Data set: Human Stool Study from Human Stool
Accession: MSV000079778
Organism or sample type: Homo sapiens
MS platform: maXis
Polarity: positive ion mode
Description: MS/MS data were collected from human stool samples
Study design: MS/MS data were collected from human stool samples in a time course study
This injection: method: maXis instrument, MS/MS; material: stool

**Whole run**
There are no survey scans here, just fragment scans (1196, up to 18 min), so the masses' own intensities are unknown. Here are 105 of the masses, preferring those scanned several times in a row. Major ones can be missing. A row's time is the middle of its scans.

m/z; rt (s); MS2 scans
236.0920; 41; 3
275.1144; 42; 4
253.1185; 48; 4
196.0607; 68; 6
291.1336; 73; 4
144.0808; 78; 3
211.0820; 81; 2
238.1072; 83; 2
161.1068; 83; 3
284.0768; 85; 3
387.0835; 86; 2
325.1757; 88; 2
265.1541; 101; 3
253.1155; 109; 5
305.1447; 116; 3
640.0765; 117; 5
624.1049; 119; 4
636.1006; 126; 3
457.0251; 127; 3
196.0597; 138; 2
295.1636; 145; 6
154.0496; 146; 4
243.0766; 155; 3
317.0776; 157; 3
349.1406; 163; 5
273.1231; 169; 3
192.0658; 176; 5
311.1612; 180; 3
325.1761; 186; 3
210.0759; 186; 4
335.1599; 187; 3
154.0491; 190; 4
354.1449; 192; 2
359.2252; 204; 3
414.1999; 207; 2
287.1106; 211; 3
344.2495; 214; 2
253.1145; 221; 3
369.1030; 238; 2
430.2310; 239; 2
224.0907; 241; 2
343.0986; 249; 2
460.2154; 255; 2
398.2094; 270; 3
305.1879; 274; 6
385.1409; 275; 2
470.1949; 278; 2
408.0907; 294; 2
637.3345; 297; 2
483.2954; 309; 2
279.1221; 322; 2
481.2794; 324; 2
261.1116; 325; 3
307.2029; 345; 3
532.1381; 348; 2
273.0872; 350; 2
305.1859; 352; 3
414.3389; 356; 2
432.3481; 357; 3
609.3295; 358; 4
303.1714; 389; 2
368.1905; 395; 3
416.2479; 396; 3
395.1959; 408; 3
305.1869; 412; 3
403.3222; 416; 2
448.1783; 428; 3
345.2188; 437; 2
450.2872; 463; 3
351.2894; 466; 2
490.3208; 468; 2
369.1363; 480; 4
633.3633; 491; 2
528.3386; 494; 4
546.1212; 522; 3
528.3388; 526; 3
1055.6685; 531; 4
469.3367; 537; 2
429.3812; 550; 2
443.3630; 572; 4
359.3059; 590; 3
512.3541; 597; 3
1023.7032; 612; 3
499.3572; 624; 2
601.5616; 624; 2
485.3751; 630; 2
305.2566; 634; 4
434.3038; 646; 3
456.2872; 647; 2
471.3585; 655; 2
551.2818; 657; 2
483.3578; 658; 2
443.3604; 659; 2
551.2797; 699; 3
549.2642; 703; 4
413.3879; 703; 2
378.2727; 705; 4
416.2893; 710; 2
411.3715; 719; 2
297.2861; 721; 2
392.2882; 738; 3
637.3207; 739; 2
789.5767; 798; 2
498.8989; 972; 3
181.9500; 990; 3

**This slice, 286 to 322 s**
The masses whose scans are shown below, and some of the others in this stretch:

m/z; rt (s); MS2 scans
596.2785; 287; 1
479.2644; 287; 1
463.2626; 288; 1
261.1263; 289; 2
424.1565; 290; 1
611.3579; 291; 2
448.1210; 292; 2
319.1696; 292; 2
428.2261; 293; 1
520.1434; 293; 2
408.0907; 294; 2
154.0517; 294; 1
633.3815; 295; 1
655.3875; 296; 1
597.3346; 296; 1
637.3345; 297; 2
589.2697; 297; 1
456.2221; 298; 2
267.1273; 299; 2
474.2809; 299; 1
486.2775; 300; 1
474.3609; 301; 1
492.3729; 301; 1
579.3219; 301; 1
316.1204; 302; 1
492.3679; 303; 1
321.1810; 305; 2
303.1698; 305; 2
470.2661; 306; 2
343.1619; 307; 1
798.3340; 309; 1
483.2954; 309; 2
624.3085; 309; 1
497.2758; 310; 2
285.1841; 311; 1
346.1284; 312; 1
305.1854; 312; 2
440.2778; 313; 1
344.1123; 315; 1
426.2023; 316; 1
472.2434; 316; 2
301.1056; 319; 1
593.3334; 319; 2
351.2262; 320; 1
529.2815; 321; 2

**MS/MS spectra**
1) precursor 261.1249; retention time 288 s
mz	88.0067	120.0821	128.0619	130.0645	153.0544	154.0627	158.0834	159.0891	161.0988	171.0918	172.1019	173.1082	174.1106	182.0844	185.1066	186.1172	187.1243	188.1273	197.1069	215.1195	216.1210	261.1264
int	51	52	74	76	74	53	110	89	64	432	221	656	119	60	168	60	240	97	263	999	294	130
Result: Likely formula C14H16N2O3 ([M+H]+, ion C14H17N2O3+). (p = 0.95). Class: Benzimidazoles.
Structure candidates for C14H16N2O3 [M+H]+, most likely first:
  Cc1cc2nc(C3CCC(C(=O)O)O3)[nH]c2cc1C (0.13)
  Cc1cc(C)c2nc(C3CCC(C(=O)O)O3)[nH]c2c1 (0.04)
  not listed (0.83)

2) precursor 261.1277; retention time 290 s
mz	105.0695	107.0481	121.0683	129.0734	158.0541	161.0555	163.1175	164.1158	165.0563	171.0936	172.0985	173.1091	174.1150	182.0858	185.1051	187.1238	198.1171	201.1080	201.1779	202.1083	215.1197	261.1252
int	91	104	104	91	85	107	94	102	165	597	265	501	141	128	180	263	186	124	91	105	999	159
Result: Formula candidates: C11H21N2O3S+, score 0.62. If right, neutral C11H20N2O3S, [M+H]+. Under C11H21N2O3S+: assigned product ions: 215.1197 C10H19N2OS+, 201.1080 C9H17N2OS+, 182.0858 C6H16NO3S+, 165.0563 C6H13O3S+. Neutral losses: C2H4O2 to 201.1080.

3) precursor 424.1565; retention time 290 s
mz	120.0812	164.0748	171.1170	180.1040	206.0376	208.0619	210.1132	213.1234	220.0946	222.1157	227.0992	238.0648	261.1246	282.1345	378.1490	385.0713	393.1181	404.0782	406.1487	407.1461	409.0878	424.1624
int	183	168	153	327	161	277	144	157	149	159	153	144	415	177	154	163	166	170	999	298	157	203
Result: Formula candidates: C24H26NO4S+, score 0.21. Neutral losses: H2O to 406.1487, CH5N to 393.1181, CH2O2 to 378.1490.

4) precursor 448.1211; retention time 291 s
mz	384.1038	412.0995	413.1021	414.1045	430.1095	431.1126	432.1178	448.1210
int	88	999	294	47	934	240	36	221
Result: Precursor ion composition C21H15FN7O4+; no structure assigned.

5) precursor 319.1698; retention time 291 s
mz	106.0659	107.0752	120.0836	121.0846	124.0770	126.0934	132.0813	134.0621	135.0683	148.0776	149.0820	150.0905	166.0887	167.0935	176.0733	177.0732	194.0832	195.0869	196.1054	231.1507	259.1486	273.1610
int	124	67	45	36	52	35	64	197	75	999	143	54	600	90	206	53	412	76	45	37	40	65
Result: Formula candidates: C14H27N2O4S+, score 0.09.

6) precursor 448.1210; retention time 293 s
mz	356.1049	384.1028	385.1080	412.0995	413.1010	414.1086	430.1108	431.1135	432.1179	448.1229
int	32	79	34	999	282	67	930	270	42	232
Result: Formula candidates: C28H18NO5+, score 0.59; C22H20F2NO7+, score 0.20. Under C28H18NO5+: assigned ions: 430.1108 C28H16NO4+, 384.1028 C27H14NO2+. Neutral losses: H2O to 430.1108, 2 H2O to 412.0995.

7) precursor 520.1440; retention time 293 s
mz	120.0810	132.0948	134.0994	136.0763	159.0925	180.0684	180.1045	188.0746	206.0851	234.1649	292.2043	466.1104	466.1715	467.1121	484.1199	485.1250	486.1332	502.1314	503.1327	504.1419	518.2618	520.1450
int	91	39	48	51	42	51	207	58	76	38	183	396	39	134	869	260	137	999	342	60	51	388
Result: Formula candidates: C26H27NNaO7S+, score 0.13. Neutral losses: H2O to 502.1314, 2 H2O to 484.1199, 3 H2O to 466.1104.

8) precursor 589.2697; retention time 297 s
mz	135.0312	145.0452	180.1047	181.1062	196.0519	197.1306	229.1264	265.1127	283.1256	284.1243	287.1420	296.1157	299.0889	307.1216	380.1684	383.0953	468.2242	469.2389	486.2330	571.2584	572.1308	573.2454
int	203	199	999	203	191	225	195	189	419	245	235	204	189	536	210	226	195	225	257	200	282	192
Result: Neutral losses: H2O to 571.2584.

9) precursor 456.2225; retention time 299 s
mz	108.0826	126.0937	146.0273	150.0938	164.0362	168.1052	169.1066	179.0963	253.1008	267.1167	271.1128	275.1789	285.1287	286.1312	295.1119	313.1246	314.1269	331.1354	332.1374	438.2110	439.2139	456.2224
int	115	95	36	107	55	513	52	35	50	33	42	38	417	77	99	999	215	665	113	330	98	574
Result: Neutral losses: H2O to 438.2110. By mass alone: 108.0826 C7H10N+.

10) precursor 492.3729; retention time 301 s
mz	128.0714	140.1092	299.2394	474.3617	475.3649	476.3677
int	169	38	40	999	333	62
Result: Likely formula C29H49NO5 ([M+H]+, ion C29H50NO5+). (p = 0.91) Class: Steroids and steroid derivatives.

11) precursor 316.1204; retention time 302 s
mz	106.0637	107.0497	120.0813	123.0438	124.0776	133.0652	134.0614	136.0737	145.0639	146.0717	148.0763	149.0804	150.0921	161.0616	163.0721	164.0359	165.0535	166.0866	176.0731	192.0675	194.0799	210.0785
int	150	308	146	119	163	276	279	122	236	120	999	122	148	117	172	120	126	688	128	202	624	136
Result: Formula candidates: C14H22NO5S+, score 0.51; C17H18NO5+, score 0.11. If right, neutral C14H21NO5S, [M+H]+. By mass alone: 124.0776 C7H10NO+.

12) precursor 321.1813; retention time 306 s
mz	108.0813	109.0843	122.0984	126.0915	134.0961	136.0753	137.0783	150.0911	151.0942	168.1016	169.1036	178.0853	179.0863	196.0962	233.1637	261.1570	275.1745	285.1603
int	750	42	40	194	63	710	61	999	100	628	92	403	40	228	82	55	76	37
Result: Assigned ions: 150.0911 C9H12NO+, 108.0813 C7H10N+. Likely formula C17H24N2O4 ([M+H]+, ion C17H25N2O4+). (p = 0.90)

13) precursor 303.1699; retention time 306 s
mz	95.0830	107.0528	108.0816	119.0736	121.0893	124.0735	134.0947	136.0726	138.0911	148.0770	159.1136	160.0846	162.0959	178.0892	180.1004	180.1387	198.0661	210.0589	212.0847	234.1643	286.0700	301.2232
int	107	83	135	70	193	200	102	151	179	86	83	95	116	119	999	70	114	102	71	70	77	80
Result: Likely formula C17H22N2O3 ([M+H]+, ion C17H23N2O3+). This scan alone may not settle the call. (p = 0.78)

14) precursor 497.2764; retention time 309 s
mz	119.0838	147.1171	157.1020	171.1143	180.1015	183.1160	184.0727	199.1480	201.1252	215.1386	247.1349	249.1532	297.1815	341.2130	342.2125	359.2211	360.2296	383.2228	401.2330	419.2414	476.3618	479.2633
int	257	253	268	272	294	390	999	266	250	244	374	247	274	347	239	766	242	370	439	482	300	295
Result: Formula candidates: C27H37N4O5+, score 0.14. Neutral losses: H2O to 479.2633.

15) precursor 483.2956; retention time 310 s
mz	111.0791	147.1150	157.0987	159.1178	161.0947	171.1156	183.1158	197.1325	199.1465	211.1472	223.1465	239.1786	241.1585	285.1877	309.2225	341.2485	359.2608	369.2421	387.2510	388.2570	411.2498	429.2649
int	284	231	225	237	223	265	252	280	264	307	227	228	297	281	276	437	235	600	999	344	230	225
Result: Neutral losses: 3 H2O to 429.2649.

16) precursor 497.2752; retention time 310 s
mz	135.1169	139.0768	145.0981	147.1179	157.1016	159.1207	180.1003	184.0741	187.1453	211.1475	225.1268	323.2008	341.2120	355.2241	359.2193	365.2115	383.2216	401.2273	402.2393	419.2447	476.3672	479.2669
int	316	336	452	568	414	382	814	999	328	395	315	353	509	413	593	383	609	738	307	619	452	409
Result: Formula candidates: C27H37N4O5+, score 0.18. Neutral losses: H2O to 479.2669.

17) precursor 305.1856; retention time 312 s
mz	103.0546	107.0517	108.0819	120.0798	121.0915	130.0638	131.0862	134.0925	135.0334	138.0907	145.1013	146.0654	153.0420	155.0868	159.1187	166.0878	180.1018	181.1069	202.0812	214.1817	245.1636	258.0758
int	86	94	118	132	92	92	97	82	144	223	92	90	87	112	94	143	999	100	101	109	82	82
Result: Formula candidates: C17H25N2O3+, score 0.45. By mass alone: 108.0819 C7H10N+.

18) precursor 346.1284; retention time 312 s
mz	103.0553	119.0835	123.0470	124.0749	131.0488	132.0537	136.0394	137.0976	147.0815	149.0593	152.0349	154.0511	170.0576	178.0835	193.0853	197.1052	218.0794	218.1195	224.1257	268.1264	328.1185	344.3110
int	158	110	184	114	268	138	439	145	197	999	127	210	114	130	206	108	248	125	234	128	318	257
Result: Tentative composition C18H20NO6+. (p = 0.70)

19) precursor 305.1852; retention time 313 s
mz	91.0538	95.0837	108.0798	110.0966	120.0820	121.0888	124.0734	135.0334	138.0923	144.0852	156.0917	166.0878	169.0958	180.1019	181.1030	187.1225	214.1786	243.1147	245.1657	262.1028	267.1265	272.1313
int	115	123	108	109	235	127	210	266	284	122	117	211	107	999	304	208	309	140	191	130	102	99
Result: Formula candidates: C17H25N2O3+, score 0.43. Neutral losses: C2H4O2 to 245.1657.

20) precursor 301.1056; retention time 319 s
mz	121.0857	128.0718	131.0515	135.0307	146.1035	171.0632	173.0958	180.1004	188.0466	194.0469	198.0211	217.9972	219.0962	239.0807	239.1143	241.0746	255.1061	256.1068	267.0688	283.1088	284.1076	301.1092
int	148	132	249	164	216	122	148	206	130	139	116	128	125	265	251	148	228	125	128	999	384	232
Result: The ion is C15H18NaO5+. This ion alone may not settle the call. Some main peaks are unassigned, so the spectrum may be mixed.

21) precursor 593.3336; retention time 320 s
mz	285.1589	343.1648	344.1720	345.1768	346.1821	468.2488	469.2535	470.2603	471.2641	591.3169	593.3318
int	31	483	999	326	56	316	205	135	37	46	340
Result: Likely formula C33H44N4O6 ([M+H]+, ion C33H45N4O6+). (p = 0.88). Class: Tetrapyrroles and derivatives.
Structure candidates for C33H44N4O6 [M+H]+, most likely first:
  CCC1=C(C)C(=O)NC1CC1=NC(=Cc2[nH]c(CC3NC(=O)C(CC)C3C)c(C)c2CCC(=O)O)C(CCC(=O)O)=C1C (in silico) (0.12)
  CCC=C(C)C(Cc1[nH]c(C=C2N=C(CC3NC(=O)C(C)=C3CC)C(C)=C2CCC(=O)O)c(CCC(=O)O)c1C)NC=O (0.04)
  not listed (0.84)

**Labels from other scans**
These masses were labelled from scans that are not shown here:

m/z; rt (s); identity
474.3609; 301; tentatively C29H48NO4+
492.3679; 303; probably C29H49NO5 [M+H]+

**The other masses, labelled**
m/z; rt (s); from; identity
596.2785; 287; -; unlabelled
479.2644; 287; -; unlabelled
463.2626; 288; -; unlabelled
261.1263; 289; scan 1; probably C14H16N2O3 [M+H]+
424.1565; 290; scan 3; unlabelled
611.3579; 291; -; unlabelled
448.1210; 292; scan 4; C21H15FN7O4+
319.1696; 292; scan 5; unlabelled
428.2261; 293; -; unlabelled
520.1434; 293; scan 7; unlabelled
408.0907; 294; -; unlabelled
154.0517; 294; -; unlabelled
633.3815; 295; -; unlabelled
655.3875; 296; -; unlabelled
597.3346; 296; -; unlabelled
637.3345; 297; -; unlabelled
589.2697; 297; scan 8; unlabelled
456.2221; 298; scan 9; unlabelled
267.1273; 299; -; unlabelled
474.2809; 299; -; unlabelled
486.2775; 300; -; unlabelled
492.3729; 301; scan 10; probably C29H49NO5 [M+H]+
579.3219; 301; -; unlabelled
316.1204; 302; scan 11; unlabelled
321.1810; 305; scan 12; probably C17H24N2O4 [M+H]+
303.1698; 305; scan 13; probably C17H22N2O3 [M+H]+
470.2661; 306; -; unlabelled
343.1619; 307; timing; probably [M+Na]+ of the molecule that gives 321.1810 (C17H24N2O4)
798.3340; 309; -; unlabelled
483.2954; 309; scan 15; unlabelled
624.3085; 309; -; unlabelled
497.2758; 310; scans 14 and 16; unlabelled
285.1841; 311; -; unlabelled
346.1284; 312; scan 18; tentatively C18H20NO6+
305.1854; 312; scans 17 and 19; unlabelled
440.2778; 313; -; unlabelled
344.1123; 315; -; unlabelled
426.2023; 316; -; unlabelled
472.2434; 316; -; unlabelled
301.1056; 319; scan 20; probably C15H18NaO5+ (the spectrum may be mixed)
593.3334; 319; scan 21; probably C33H44N4O6 [M+H]+
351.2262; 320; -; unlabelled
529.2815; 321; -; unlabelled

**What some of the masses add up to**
- At 305 s, 2 masses probably come from one molecule, C17H24N2O4: 321.1810 [M+H]+ and 343.1619 [M+Na]+.